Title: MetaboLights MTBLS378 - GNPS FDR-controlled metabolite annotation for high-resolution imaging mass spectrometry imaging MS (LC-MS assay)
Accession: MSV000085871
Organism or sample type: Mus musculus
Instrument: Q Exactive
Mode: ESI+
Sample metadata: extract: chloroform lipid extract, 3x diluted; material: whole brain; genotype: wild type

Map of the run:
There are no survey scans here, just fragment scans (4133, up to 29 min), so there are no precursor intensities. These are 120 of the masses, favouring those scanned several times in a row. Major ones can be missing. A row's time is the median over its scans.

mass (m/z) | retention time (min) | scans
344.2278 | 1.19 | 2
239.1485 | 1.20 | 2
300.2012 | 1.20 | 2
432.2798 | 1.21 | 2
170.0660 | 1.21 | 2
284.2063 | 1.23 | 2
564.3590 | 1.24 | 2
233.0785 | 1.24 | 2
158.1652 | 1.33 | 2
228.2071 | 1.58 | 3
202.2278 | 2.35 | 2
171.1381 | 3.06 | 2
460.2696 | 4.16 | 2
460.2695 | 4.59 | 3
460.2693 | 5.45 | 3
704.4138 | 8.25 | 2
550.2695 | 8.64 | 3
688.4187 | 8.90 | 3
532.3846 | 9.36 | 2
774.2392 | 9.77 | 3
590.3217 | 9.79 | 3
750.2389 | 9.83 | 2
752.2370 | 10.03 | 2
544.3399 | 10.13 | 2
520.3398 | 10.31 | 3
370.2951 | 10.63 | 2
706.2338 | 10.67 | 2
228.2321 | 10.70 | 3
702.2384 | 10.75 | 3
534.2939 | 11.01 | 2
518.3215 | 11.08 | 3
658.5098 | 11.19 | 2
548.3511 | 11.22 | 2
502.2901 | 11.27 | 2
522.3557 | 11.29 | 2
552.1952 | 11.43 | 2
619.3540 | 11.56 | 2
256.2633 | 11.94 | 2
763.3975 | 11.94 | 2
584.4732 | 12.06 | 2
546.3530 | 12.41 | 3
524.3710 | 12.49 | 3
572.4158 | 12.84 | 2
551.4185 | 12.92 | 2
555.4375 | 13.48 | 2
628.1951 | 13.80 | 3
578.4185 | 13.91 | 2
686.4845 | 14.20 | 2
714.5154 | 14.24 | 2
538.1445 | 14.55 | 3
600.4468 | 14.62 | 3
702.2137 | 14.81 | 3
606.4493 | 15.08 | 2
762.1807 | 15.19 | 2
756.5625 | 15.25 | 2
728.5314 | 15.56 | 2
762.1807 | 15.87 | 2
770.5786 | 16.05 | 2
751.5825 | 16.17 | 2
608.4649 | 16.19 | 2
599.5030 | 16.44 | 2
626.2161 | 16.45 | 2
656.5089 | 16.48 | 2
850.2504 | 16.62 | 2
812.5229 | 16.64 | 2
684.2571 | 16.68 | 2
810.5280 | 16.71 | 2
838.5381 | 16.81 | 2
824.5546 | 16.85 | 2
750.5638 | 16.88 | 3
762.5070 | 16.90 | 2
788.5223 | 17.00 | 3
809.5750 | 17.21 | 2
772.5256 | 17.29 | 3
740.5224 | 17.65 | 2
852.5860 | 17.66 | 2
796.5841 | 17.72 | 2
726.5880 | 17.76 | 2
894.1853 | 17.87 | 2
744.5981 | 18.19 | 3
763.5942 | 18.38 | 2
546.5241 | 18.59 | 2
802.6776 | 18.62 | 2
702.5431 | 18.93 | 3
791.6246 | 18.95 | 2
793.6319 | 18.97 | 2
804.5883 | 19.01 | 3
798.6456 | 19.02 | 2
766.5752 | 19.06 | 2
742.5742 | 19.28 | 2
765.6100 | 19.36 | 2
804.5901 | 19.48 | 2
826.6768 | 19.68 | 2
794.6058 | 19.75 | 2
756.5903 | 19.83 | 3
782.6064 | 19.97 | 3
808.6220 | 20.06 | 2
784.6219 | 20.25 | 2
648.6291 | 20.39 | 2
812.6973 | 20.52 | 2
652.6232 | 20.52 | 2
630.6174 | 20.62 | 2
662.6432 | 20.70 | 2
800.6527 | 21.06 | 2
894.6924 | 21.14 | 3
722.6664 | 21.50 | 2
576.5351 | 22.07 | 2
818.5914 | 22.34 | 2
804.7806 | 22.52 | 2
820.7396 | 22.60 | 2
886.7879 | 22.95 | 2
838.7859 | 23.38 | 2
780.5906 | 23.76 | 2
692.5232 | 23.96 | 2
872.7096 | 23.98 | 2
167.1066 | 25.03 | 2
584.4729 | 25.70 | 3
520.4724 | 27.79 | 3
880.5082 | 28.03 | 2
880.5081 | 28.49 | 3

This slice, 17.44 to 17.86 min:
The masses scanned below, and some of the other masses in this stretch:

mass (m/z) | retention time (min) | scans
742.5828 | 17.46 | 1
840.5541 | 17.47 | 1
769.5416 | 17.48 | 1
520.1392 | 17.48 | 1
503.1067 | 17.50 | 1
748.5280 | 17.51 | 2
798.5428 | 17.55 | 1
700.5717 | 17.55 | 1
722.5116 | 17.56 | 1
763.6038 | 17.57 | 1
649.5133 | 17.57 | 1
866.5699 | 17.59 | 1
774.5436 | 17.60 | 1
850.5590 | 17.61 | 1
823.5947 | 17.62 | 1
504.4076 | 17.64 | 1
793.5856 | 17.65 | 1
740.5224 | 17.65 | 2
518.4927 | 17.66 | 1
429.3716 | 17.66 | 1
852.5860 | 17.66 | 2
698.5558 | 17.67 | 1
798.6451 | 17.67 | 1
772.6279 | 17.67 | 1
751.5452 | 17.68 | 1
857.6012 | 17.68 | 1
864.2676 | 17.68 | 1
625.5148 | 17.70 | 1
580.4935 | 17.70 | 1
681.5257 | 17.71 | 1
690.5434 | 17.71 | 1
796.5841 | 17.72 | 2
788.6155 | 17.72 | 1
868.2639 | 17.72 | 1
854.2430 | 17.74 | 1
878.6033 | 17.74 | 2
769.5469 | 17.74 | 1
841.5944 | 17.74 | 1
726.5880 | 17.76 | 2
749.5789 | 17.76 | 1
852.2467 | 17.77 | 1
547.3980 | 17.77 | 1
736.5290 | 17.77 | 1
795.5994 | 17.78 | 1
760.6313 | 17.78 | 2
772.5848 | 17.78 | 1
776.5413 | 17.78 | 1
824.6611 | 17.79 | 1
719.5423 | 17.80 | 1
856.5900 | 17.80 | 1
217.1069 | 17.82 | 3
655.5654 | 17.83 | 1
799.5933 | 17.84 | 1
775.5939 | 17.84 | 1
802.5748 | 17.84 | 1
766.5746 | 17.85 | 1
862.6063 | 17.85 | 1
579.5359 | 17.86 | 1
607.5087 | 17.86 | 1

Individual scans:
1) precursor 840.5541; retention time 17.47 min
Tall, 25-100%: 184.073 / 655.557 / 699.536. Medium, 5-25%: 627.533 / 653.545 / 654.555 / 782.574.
The ion is C49H79NO8P+. Estimated probability 0.96. Class: Glycerophospholipids.
Peaks: 699.536 = C47H71O4+; 627.533 = C41H71O4+

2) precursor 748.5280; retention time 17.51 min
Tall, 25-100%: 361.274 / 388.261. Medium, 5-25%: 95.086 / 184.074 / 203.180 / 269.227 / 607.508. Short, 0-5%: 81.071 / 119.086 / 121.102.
The ion is C43H75NO7P+. Estimated probability 1.00. Class: Glycerophospholipids.
Peaks: 607.508 = C41H67O3+; 388.261 = C20H39NO4P+; 361.274 = C23H37O3+; 269.227 = C20H29+; 203.180 = C15H23+; 121.102 = C9H13+; 119.086 = C9H11+; 95.086 = C7H11+; 81.071 = C6H9+

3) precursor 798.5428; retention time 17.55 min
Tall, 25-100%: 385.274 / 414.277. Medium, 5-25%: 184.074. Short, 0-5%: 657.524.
Formula C47H76NO7P ([M+H]+), rings plus double bonds: 11. No structure assigned.
Peaks: 657.524 = C45H69O3+; 414.277 = C22H41NO4P+; 385.274 = C25H37O3+

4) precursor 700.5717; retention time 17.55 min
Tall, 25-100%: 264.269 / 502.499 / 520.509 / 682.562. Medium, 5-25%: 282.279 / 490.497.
Lipid: HexCer 18:1;O2/16:0 (C40H77NO8, [M+H]+).
Peaks: 682.562 = C40H76NO7+ (loss of H2O); 520.509 = C34H66NO2+; 502.499 = C34H64NO+; 490.497 = C33H64NO+; 282.279 = C18H36NO+; 264.269 = C18H34N+

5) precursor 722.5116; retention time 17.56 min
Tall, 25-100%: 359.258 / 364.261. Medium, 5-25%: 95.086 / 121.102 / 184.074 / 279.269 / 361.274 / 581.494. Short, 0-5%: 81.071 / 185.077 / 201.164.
The ion is C41H73NO7P+. Estimated probability 1.00. Class: Glycerophospholipids.
Peaks: 581.494 = C39H65O3+; 364.261 = C18H39NO4P+; 361.274 = C23H37O3+; 359.258 = C23H35O3+; 279.269 = C19H35O+; 201.164 = C15H21+; 121.102 = C9H13+; 95.086 = C7H11+; 81.071 = C6H9+

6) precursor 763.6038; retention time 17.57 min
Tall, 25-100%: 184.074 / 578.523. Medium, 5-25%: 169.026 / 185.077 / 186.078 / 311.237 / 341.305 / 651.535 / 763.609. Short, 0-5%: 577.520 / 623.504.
Probably PC 34:0, C42H84NO8P, as [M+H]+. The selected precursor is its M+1 isotope peak. Estimated probability 0.79.

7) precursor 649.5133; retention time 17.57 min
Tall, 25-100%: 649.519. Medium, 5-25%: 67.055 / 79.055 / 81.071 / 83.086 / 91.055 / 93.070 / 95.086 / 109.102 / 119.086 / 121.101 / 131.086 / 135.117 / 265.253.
Fragments with one fitting formula: 135.117 C10H15+, 131.086 C10H11+, 121.101 C9H13+, 119.086 C9H11+, 109.102 C8H13+, 95.086 C7H11+, 93.070 C7H9+, 91.055 C7H7+, 83.086 C6H11+, 81.071 C6H9+, 79.055 C6H7+.

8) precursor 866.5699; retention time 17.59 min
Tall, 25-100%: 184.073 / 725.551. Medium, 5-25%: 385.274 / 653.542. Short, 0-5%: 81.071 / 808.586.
The ion is C51H81NO8P+. Estimated probability 0.94. Class: Glycerophospholipids.
Peaks: 725.551 = C49H73O4+; 385.274 = C25H37O3+; 81.071 = C6H9+

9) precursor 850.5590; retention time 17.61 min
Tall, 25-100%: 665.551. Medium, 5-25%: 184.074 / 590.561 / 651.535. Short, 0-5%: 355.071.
Lipid: PS 41:6 (C47H80NO10P, [M+H]+). Only the total of carbons and double bonds is known.

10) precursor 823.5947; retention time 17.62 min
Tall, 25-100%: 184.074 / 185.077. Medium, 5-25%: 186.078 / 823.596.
Probably PC 38:6, C46H80NO8P, as [M+NH4]+. Estimated probability 0.83.

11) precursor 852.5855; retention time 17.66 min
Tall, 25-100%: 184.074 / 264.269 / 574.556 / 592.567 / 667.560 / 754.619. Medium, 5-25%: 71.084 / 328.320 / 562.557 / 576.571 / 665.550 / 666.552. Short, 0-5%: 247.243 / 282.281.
Ion C44H86NO12S+, likely [M+H]+ of C44H85NO12S; structure open. Estimated probability 0.91. Class: Sphingolipids.
Peaks: 754.619 = C44H84NO8+ (loss of H2O4S); 592.567 = C38H74NO3+; 576.571 = C38H74NO2+; 574.556 = C38H72NO2+; 562.557 = C37H72NO2+; 328.320 = C20H42NO2+; 264.269 = C18H34N+; 247.243 = C18H31+

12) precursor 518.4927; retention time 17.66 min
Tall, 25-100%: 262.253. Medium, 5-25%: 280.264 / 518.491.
The ion is C34H64NO2+. Estimated probability 1.00.
Peaks: 518.491 = C34H64NO2+ precursor; 280.264 = C18H34NO+; 262.253 = C18H32N+

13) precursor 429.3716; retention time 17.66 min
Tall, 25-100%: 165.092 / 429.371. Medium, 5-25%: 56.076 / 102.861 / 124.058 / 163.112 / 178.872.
Candidate ion formulas, none certain: C29H49O2+ 0.32. Fragments with one fitting formula: 165.092 C10H13O2+, 163.112 C11H15O+.

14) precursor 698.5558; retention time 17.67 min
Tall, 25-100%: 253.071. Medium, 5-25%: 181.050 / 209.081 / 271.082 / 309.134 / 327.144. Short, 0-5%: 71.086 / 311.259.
Ion C40H76NO8+, likely [M+NH4]+ of C40H72O8; structure open. Estimated probability 0.81.
Peaks: 327.144 = C16H23O7+; 311.259 = C19H35O3+; 309.134 = C16H21O6+; 271.082 = C12H15O7+; 253.071 = C12H13O6+; 209.081 = C11H13O4+; 181.050 = C9H9O4+; 71.086 = C5H11+

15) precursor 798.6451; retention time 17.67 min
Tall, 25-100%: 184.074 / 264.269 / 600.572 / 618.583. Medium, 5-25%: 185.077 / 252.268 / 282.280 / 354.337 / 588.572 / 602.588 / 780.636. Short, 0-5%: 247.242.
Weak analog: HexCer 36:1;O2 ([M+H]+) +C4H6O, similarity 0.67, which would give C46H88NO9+. Precursor loses H2O to 780.636, C6H12O6 to 618.583.

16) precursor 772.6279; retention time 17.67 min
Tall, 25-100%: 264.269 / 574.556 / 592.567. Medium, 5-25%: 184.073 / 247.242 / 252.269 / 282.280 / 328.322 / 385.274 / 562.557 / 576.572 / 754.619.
Lipid HexCer 38:1;O3 (C44H85NO9, [M+H]+); chains and positions are not fixed. Estimated probability 0.94.
Peaks: 754.619 = C44H84NO8+ (loss of H2O); 592.567 = C38H74NO3+; 576.572 = C38H74NO2+; 574.556 = C38H72NO2+; 562.557 = C37H72NO2+; 385.274 = C25H37O3+; 328.322 = C20H42NO2+; 282.280 = C18H36NO+; 264.269 = C18H34N+; 252.269 = C17H34N+; 247.242 = C18H31+

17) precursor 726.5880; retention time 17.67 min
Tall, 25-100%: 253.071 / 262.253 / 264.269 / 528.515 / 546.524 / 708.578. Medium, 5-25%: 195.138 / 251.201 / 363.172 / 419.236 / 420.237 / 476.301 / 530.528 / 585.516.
HexCer 36:2;O2, C42H79NO8, [M+H]+; hexosylceramide by its class-specific fragments.
Peaks: 708.578 = C42H78NO7+ (loss of H2O); 546.524 = C36H68NO2+; 530.528 = C36H68NO+; 528.515 = C36H66NO+; 264.269 = C18H34N+; 262.253 = C18H32N+; 253.071 = C12H13O6+; 251.201 = C16H27O2+; 195.138 = C12H19O2+

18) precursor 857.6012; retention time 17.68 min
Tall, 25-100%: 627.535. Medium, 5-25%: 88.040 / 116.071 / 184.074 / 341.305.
Fragments with one fitting formula: 116.071 C5H10NO2+, 88.040 C3H6NO2+.

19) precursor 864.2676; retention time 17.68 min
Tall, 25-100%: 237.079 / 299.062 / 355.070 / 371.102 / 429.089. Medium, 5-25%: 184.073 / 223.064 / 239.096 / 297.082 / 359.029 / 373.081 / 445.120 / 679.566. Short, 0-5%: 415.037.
Likely siloxane background ion. Estimated probability 0.95.

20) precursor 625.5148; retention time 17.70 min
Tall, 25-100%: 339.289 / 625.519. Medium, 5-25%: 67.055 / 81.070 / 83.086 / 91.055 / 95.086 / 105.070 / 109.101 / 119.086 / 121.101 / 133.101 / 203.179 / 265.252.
Candidate ion formulas, none certain: C36H69N2O6+ 0.44. Fragments with one fitting formula: 133.101 C10H13+, 121.101 C9H13+, 119.086 C9H11+, 109.101 C8H13+, 105.070 C8H9+, 95.086 C7H11+, 91.055 C7H7+, 83.086 C6H11+, 81.070 C6H9+, 67.055 C5H7+.

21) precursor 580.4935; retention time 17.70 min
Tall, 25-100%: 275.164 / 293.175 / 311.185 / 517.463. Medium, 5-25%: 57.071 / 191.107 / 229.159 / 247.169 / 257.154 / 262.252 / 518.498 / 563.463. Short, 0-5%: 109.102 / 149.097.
Ion C35H66NO5+, likely [M+NH4]+ of C35H62O5; structure open. Estimated probability 0.84.
Peaks: 517.463 = C34H61O3+ (loss of CH5NO2); 311.185 = C17H27O5+; 293.175 = C17H25O4+; 275.164 = C17H23O3+; 262.252 = C18H32N+; 257.154 = C17H21O2+; 247.169 = C16H23O2+; 229.159 = C16H21O+; 191.107 = C12H15O2+; 149.097 = C10H13O+; 109.102 = C8H13+; 57.071 = C4H9+

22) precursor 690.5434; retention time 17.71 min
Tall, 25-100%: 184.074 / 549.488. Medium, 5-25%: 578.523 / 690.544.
Probably PC O-30:1, C38H76NO7P, as [M+H]+. Estimated probability 0.87.
Peaks: 690.544 = C38H77NO7P+ precursor; 549.488 = C35H65O4+

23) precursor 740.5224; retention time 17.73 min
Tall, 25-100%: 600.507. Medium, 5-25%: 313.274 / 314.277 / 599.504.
The ion is C41H75NO8P+.

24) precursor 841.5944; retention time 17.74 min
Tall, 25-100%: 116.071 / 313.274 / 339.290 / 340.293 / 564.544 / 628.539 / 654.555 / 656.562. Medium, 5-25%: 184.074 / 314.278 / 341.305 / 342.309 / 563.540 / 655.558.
Fragments with one fitting formula: 116.071 C5H10NO2+.

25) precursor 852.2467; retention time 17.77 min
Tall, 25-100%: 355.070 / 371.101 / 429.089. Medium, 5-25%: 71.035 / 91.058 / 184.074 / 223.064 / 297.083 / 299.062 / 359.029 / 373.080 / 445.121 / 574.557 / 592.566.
Likely siloxane background ion. Estimated probability 0.95.

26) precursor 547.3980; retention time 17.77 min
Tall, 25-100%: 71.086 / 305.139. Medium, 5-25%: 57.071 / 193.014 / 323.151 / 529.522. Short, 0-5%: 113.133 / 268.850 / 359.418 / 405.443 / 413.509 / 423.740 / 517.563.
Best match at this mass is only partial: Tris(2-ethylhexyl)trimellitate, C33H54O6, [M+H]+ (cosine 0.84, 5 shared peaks). Candidate ion formulas, none certain: C33H55O6+ 0.30. Fragments with one fitting formula: 71.086 C5H11+.

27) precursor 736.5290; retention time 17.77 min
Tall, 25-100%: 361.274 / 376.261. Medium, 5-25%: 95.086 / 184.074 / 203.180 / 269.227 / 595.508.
The ion is C42H75NO7P+. Estimated probability 0.98. Class: Glycerophospholipids.
Peaks: 376.261 = C19H39NO4P+; 361.274 = C23H37O3+; 269.227 = C20H29+; 203.180 = C15H23+; 95.086 = C7H11+

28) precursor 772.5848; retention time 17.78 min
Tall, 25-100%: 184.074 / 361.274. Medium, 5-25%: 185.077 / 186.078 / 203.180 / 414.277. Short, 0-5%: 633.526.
Tentative composition C43H83NO8P+. Estimated probability 0.88. Class: Glycerophospholipids.
Peaks: 414.277 = C22H41NO4P+; 361.274 = C23H37O3+; 203.180 = C15H23+

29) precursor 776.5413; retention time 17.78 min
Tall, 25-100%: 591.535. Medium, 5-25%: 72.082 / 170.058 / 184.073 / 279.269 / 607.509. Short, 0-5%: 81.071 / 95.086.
Level 3: PS 35:1 | C41H78NO10P | [M+H]+.
Peaks: 591.535 = C38H71O4+; 279.269 = C19H35O+; 170.058 = C4H13NO4P+; 95.086 = C7H11+; 81.071 = C6H9+; 72.082 = C4H10N+

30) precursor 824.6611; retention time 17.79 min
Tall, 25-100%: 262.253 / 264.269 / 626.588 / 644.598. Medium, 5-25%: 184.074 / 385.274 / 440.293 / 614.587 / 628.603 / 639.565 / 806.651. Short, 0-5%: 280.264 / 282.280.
Ion C48H90NO9+, likely [M+H]+ of C48H89NO9; structure open. Estimated probability 0.99. Class: Sphingolipids.
Peaks: 806.651 = C48H88NO8+ (loss of H2O); 644.598 = C42H78NO3+; 628.603 = C42H78NO2+; 626.588 = C42H76NO2+; 614.587 = C41H76NO2+; 440.293 = C31H38NO+; 385.274 = C25H37O3+; 282.280 = C18H36NO+; 280.264 = C18H34NO+; 264.269 = C18H34N+; 262.253 = C18H32N+

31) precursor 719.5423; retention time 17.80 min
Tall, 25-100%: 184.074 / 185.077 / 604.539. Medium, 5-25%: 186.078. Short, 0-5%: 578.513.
The ion is C39H77NO8P+. Estimated probability 0.97. Class: Glycerophospholipids. The selected precursor is its M+1 isotope peak.

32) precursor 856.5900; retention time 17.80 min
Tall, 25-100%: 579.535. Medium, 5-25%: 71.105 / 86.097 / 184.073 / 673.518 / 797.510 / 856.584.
Level 3: PI 34:0 | C43H83O13P | [M+NH4]+.
Peaks: 856.584 = C43H87NO13P+ precursor; 673.518 = C38H74O7P+; 579.535 = C37H71O4+

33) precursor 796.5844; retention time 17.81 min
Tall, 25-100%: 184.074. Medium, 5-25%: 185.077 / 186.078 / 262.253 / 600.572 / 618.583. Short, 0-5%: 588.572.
The ion is C45H83NO8P+. Estimated probability 0.99. Class: Glycerophospholipids.
Peaks: 618.583 = C40H76NO3+; 600.572 = C40H74NO2+; 588.572 = C39H74NO2+; 262.253 = C18H32N+

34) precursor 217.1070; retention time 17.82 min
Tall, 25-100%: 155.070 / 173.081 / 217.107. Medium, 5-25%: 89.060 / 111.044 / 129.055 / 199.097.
[M+H]+ of C10H16O5; best candidate, uncertain: Lactone G (AA-DEG), O=C1CCCCC(=O)OCCOCCO1. Estimated probability 0.61.
Peaks: 217.107 = C10H17O5+ precursor; 199.097 = C10H15O4+ (loss of H2O); 173.081 = C8H13O4+ (loss of C2H4O); 155.070 = C8H11O3+ (loss of C2H6O2); 129.055 = C6H9O3+ (loss of C4H8O2); 111.044 = C6H7O2+; 89.060 = C4H9O2+
Candidates for C10H16O5 [M+H]+, with the chance of each: Lactone G (AA-DEG), O=C1CCCCC(=O)OCCOCCO1 0.61; something else 0.39

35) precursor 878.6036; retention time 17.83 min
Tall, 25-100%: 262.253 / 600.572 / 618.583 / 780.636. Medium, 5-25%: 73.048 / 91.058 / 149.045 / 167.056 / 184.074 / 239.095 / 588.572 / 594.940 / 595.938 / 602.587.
Tentatively the lipid SHexCer 40:2;O3 (C46H87NO12S, [M+H]+). Estimated probability 0.57.
Peaks: 780.636 = C46H86NO8+ (loss of H2O4S); 618.583 = C40H76NO3+; 602.587 = C40H76NO2+; 600.572 = C40H74NO2+; 588.572 = C39H74NO2+; 262.253 = C18H32N+; 239.095 = C9H19O5S+; 167.056 = C5H11O6+; 149.045 = C5H9O5+; 91.058 = C4H11S+

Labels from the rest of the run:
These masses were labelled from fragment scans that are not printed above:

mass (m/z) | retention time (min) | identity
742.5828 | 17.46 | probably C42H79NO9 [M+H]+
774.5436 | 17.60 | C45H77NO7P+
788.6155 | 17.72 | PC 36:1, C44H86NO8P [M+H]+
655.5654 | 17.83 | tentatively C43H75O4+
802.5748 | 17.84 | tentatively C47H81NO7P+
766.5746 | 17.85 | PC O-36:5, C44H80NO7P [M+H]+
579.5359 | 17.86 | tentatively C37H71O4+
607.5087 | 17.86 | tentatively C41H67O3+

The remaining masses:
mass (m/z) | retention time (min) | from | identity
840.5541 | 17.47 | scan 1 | C49H79NO8P+
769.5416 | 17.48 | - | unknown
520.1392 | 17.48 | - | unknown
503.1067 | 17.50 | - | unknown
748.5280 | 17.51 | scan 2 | C43H75NO7P+
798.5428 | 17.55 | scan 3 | probably C47H76NO7P [M+H]+
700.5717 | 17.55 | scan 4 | HexCer 18:1;O2/16:0, C40H77NO8 [M+H]+
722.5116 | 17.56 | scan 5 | C41H73NO7P+
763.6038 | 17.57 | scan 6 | perhaps an isotope peak of C42H85NO8P+
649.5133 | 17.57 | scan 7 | unknown
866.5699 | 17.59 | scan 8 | C51H81NO8P+
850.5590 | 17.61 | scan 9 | PS 41:6, C47H80NO10P [M+H]+
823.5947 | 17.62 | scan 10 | likely PC 38:6, C46H80NO8P [M+NH4]+
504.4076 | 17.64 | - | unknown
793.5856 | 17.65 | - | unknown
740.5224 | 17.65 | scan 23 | probably C41H75NO8P+
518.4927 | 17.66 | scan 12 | C34H64NO2+
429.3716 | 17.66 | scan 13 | unknown
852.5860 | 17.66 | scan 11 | probably C44H85NO12S [M+H]+
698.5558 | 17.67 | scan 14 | probably C40H72O8 [M+NH4]+
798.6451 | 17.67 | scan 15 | unknown
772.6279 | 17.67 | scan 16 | HexCer 38:1;O3, C44H85NO9 [M+H]+
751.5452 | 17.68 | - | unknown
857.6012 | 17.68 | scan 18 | unknown
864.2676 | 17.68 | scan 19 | probably a siloxane background ion
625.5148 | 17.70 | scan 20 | unknown
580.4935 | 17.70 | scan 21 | probably C35H62O5 [M+NH4]+
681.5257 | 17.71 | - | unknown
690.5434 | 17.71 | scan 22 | likely PC O-30:1, C38H76NO7P [M+H]+
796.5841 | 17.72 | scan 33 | C45H83NO8P+
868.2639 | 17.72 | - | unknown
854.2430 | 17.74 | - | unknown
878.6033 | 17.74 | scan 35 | tentatively SHexCer 40:2;O3, C46H87NO12S [M+H]+
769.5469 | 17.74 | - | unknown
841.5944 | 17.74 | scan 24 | unknown
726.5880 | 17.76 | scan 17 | HexCer 36:2;O2, C42H79NO8 [M+H]+
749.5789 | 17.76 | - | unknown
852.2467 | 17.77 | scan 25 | probably a siloxane background ion
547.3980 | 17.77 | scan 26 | unknown
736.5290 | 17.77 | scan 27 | C42H75NO7P+
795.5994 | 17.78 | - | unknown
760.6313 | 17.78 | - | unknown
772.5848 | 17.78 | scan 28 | tentatively C43H83NO8P+
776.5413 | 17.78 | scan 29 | PS 35:1, C41H78NO10P [M+H]+
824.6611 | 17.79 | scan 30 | probably C48H89NO9 [M+H]+
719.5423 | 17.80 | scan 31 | perhaps an isotope peak of C39H77NO8P+
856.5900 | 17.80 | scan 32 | PI 34:0, C43H83O13P [M+NH4]+
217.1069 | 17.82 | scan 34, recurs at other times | tentatively Lactone G (AA-DEG), C10H16O5 [M+H]+, usually a lab contaminant (perhaps background, or a peak's tail)
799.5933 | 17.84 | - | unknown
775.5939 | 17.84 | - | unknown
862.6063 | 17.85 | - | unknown